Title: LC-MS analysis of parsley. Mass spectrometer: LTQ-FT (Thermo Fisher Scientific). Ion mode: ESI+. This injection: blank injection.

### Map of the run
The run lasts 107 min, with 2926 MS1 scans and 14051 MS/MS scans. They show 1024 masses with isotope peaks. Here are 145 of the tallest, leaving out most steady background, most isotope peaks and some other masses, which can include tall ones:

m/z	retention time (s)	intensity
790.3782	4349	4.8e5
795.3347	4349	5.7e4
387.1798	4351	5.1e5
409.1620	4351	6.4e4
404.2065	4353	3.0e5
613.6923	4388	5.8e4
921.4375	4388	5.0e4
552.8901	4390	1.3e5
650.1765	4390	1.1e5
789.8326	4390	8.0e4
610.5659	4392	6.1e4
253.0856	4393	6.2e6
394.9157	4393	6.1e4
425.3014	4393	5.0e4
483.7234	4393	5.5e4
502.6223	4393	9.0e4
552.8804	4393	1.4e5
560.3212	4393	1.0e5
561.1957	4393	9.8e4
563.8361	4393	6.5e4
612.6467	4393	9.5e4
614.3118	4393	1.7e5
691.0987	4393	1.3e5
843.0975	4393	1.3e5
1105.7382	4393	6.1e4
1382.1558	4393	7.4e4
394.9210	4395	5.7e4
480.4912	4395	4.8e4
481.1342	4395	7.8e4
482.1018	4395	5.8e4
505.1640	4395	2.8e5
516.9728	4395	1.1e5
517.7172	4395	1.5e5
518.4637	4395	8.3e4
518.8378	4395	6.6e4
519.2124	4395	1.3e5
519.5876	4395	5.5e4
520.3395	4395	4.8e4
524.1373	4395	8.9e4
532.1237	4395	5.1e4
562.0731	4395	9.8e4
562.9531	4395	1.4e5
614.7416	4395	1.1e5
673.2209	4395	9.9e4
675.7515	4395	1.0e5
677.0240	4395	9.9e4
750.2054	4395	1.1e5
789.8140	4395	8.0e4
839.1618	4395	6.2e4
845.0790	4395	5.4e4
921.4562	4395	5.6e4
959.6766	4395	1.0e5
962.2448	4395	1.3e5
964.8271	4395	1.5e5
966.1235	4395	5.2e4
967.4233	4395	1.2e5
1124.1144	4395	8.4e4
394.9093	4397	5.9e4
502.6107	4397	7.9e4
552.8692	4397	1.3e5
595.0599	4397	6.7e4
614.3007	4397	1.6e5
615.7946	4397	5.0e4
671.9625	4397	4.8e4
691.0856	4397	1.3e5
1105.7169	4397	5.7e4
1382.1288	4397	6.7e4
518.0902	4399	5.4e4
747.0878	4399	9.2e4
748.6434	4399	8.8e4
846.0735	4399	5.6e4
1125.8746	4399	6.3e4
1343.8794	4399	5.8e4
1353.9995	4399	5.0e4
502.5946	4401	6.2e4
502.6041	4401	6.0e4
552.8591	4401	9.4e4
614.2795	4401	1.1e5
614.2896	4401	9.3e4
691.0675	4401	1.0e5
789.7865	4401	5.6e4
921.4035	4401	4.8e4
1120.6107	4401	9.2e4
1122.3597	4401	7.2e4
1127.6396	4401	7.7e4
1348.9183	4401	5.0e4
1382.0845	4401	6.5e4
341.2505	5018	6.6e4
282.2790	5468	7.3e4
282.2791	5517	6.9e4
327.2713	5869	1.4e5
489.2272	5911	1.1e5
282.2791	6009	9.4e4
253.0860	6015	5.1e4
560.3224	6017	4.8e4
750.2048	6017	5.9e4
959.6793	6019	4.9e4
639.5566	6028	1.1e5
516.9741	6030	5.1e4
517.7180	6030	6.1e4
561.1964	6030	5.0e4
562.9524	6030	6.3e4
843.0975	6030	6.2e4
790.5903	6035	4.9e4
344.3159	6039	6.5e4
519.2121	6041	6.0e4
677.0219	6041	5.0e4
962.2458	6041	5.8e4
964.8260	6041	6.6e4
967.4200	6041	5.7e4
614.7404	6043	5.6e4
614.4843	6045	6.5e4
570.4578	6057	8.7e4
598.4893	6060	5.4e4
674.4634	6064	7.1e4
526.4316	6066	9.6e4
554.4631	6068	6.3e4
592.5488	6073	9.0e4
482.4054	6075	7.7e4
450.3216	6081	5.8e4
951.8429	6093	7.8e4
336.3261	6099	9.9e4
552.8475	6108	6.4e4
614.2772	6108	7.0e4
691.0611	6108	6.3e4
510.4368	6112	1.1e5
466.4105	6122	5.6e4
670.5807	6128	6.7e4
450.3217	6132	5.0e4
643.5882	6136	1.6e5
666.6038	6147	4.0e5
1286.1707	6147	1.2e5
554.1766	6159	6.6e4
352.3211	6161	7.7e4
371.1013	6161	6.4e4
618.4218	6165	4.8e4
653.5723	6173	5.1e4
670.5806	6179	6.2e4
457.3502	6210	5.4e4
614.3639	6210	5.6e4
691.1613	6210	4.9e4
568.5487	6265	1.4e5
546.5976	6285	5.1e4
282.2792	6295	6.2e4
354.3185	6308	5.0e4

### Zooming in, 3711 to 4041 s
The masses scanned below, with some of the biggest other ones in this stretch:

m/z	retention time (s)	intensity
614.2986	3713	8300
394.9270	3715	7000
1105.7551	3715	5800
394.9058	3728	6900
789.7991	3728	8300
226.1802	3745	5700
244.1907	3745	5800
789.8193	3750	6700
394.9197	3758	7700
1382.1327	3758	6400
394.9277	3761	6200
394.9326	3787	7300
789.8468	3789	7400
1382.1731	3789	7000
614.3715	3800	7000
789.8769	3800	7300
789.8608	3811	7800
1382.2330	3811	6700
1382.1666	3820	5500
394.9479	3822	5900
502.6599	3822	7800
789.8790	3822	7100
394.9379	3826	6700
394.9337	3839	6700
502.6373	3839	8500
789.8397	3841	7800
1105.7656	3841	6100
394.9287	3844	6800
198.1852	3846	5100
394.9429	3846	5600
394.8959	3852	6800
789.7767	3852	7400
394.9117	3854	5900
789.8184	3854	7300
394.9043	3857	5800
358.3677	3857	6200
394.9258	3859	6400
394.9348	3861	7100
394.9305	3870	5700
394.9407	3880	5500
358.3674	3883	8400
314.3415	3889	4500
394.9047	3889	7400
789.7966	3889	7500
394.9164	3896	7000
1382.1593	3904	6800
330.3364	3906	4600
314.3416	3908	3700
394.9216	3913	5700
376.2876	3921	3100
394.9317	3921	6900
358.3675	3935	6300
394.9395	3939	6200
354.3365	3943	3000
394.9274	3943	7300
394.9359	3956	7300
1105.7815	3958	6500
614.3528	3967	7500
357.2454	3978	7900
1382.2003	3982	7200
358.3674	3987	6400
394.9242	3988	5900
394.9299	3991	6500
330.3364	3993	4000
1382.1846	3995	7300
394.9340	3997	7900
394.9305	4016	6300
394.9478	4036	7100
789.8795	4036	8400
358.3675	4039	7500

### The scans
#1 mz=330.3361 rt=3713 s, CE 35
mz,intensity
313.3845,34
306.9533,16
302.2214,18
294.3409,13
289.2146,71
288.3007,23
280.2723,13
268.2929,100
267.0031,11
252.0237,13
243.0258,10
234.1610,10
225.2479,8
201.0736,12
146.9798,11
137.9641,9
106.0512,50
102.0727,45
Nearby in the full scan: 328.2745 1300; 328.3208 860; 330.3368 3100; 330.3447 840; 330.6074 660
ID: Best ion formula, uncertain: C20H44NO2+. Much of the strong signal is not assigned to this ion.

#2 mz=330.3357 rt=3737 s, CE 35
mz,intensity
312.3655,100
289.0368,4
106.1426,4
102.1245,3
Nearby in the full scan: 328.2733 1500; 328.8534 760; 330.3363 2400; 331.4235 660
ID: Best ion formula, uncertain: C20H44NO2+. Much of the strong signal is not assigned to this ion.

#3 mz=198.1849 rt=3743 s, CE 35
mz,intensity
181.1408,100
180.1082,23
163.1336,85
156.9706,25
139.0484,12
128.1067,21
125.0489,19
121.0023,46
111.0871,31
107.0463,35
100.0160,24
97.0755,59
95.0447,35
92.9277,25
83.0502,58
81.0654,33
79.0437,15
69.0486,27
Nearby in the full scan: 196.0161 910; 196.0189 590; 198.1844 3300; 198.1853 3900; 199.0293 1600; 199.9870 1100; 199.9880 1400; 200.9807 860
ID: Best ion formula, uncertain: C12H24NO+. Much of the strong signal is not assigned to this ion.

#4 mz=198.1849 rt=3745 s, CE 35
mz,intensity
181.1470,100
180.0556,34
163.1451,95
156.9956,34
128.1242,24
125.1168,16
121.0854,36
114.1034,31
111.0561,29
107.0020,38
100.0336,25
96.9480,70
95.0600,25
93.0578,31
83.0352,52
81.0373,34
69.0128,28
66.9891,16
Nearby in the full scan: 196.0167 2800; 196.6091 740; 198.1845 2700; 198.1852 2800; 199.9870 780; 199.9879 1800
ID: Best ion formula, uncertain: C12H24NO+. Much of the strong signal is not assigned to this ion.

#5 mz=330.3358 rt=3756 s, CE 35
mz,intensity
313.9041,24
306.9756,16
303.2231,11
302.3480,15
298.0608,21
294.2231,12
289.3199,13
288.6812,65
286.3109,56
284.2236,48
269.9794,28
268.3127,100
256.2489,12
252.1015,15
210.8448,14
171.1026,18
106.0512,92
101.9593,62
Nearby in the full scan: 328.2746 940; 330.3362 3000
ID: Best ion formula, uncertain: C20H44NO2+. Much of the strong signal is not assigned to this ion.

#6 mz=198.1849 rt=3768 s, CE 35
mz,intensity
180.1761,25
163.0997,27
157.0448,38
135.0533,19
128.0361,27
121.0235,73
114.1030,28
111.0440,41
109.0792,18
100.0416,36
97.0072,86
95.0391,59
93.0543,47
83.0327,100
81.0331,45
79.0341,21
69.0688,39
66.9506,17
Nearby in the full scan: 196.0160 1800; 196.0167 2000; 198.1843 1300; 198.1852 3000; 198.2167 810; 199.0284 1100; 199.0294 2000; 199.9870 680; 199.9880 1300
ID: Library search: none. Formula: undetermined.

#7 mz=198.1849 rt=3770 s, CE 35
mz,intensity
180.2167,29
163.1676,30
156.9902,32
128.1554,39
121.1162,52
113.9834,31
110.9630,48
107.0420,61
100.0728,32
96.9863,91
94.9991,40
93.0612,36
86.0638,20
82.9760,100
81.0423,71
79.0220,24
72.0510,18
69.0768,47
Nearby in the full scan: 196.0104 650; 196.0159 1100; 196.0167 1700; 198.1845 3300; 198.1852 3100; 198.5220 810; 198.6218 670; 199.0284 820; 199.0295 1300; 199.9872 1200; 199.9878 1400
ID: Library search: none. Formula: undetermined. The spectrum may be mixed.

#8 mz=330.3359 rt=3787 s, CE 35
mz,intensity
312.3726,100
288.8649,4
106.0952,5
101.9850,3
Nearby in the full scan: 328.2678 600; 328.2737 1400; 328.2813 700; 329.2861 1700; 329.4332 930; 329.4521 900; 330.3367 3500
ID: Best ion formula, uncertain: C20H44NO2+. Much of the strong signal is not assigned to this ion.

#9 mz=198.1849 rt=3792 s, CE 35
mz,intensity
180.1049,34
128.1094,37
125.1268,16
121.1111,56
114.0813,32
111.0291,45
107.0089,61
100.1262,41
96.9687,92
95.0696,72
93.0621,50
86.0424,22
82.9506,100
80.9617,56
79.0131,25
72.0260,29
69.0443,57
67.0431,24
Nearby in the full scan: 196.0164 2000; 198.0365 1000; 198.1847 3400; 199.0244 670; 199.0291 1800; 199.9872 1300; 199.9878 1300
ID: Best ion formula, uncertain: C12H24NO+. Much of the strong signal is not assigned to this ion.

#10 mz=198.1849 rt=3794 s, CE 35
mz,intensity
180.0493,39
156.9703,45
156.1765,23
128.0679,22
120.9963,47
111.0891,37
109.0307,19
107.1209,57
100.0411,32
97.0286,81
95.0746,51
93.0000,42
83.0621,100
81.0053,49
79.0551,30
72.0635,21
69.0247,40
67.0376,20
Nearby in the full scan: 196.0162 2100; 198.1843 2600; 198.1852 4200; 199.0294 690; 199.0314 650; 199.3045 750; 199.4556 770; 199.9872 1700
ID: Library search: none. Formula: undetermined. Precursor loses C3H9NO2 to 107.1209.

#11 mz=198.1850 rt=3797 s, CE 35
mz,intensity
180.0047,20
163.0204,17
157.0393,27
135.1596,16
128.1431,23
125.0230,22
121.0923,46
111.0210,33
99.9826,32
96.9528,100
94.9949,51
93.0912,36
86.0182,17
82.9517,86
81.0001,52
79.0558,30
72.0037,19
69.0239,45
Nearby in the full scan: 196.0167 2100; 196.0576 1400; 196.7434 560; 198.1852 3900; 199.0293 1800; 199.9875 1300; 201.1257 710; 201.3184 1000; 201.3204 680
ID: Best ion formula, uncertain: C12H24NO+. Much of the strong signal is not assigned to this ion.

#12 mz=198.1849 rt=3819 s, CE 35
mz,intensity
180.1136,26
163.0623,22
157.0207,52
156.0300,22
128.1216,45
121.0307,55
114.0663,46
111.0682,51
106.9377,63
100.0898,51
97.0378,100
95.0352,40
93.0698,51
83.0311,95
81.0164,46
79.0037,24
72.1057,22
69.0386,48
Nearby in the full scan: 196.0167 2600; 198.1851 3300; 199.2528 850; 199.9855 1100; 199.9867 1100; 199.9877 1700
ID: Best ion formula, uncertain: C12H24NO+. Much of the strong signal is not assigned to this ion.

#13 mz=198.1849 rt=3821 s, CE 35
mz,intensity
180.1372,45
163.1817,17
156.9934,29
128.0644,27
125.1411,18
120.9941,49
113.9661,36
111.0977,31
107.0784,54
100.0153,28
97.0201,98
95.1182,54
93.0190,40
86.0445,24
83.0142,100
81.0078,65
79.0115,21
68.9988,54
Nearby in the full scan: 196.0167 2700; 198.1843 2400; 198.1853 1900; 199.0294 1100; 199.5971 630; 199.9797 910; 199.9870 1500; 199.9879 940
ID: Best ion formula, uncertain: C12H24NO+. Much of the strong signal is not assigned to this ion.

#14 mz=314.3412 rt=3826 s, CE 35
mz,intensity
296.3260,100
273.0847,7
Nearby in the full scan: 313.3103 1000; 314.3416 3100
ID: Best ion formula, uncertain: C20H44NO+.

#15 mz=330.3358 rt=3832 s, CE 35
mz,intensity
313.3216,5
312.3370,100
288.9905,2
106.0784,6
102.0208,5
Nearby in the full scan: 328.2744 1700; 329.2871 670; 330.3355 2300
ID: Best ion formula, uncertain: C20H44NO2+. Much of the strong signal is not assigned to this ion.

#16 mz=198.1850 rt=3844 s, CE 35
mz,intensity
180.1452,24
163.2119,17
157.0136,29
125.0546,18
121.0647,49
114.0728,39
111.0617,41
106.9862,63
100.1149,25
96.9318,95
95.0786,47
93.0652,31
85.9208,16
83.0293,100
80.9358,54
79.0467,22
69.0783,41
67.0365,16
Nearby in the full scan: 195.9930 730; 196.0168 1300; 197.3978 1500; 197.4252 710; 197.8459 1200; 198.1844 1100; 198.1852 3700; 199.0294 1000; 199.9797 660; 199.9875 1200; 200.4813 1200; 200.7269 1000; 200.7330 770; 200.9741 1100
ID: Best ion formula, uncertain: C12H24NO+. Much of the strong signal is not assigned to this ion. The spectrum may be mixed.

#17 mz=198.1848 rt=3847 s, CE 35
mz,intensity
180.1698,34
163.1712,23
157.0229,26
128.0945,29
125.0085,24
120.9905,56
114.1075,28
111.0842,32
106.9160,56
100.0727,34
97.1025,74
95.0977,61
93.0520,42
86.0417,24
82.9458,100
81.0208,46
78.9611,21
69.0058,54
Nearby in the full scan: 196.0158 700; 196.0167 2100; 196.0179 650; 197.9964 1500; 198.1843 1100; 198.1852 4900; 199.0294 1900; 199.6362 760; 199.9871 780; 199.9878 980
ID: Best ion formula, uncertain: C12H24NO+. Much of the strong signal is not assigned to this ion.

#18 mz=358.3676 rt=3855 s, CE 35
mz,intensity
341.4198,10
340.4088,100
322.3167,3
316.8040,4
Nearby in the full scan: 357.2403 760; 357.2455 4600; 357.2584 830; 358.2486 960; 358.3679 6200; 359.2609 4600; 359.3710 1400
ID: Best ion formula, uncertain: C22H48NO2+. Much of the strong signal is not assigned to this ion.

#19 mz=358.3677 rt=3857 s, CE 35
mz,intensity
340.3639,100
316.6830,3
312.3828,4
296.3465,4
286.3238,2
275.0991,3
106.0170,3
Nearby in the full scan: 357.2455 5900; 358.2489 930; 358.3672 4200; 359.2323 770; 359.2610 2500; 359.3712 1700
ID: Best ion formula, uncertain: C22H48NO2+. Much of the strong signal is not assigned to this ion.

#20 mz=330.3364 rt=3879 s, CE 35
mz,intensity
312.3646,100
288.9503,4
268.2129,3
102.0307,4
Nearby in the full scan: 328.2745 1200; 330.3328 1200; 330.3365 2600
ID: Best ion formula, uncertain: C20H44NO2+. Much of the strong signal is not assigned to this ion.

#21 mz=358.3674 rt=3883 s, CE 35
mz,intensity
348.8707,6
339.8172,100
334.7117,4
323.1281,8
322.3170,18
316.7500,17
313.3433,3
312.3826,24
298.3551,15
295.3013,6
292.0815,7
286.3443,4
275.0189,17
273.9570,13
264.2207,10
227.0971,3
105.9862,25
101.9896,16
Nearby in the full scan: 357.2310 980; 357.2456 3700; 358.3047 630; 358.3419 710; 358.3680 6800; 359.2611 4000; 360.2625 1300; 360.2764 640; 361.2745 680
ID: Best ion formula, uncertain: C22H48NO2+. This scan alone may not settle the call. Much of the strong signal is not assigned to this ion.

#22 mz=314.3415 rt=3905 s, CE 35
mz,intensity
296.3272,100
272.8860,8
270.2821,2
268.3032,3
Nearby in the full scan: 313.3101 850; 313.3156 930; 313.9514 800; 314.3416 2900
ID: Best ion formula, uncertain: C20H44NO+.

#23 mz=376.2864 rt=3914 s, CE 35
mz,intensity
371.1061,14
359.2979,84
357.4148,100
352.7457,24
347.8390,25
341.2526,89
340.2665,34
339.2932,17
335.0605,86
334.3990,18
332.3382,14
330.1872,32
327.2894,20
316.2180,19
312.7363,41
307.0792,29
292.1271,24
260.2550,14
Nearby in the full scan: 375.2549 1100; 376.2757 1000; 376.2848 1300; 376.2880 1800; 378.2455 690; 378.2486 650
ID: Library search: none. Formula: undetermined. Precursor loses 2 H2O to 340.2665. The spectrum may be mixed.

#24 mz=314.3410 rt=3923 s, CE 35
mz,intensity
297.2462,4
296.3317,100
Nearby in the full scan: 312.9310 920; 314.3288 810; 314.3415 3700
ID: C20H44NO+ fits the precursor's mass; [M+H]+ of C20H43NO. Structure not assigned.

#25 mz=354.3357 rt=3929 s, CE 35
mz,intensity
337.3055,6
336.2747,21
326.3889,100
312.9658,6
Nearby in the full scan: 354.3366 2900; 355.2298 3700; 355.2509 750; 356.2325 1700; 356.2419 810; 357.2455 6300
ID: Best ion formula, uncertain: C22H44NO2+. Much of the strong signal is not assigned to this ion.

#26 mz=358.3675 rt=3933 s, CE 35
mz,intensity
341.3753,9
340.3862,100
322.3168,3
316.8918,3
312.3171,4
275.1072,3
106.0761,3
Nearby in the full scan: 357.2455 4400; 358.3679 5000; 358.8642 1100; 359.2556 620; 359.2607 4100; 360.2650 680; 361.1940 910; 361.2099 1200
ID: Best ion formula, uncertain: C22H48NO2+. Much of the strong signal is not assigned to this ion.

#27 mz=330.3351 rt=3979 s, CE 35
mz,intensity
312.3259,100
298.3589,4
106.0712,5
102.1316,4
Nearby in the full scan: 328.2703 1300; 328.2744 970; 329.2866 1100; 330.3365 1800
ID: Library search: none. Ranked ion formulas (unconfirmed): C20H44NO2+ 0.61. If right, neutral C20H43NO2, [M+H]+. Precursor loses H2O to 312.3259.

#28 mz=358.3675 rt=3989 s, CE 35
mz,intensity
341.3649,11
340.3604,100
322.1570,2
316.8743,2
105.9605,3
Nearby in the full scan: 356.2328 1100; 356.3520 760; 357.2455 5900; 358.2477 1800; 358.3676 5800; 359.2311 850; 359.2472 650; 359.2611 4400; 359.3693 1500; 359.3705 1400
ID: Best ion formula, uncertain: C22H48NO2+.

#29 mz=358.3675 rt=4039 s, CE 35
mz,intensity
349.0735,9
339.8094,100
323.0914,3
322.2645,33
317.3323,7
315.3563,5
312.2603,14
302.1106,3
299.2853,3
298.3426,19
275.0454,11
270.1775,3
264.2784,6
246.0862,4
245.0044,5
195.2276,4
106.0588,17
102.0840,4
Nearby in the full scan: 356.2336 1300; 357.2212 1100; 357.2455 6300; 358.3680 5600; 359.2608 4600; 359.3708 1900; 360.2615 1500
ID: Best ion formula, uncertain: C22H48NO2+. This scan alone may not settle the call. Much of the strong signal is not assigned to this ion.

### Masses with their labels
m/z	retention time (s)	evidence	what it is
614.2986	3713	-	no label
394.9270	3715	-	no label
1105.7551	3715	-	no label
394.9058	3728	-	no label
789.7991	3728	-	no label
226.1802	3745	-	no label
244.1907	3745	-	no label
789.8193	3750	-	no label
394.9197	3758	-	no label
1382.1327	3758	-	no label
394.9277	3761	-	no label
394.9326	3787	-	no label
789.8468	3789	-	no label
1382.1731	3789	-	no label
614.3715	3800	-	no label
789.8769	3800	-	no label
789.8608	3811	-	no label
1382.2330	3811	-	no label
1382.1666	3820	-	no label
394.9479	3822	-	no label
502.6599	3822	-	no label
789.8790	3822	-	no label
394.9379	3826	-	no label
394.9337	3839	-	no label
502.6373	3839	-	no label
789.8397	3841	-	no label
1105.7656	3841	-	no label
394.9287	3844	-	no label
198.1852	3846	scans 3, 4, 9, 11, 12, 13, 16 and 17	tentatively C12H24NO+ (the spectrum may be mixed)
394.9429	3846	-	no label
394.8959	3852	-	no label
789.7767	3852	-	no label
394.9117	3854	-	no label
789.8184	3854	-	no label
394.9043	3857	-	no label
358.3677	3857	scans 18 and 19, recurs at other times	tentatively C22H48NO2+ (the spectrum may be mixed) (perhaps background, or a peak's tail)
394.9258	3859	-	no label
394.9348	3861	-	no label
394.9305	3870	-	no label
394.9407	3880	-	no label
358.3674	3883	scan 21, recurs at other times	tentatively C22H48NO2+ (the spectrum may be mixed) (perhaps background, or a peak's tail)
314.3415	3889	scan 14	tentatively C20H44NO+
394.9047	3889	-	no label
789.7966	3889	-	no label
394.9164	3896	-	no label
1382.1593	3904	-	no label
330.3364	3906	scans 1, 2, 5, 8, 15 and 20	tentatively C20H44NO2+ (the spectrum may be mixed)
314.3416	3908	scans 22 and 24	probably C20H43NO [M+H]+
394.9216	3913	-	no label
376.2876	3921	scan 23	no label
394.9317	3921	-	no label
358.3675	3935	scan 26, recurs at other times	tentatively C22H48NO2+ (the spectrum may be mixed) (perhaps background, or a peak's tail)
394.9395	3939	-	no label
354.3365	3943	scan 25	tentatively C22H44NO2+ (the spectrum may be mixed)
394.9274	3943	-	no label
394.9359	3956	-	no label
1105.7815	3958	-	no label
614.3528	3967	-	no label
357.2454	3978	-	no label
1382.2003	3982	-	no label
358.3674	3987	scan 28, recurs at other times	tentatively C22H48NO2+ (perhaps background, or a peak's tail)
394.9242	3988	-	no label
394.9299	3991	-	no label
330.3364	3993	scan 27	no label
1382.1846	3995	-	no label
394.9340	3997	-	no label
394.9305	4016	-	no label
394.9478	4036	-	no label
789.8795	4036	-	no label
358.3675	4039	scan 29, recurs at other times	tentatively C22H48NO2+ (the spectrum may be mixed) (perhaps background, or a peak's tail)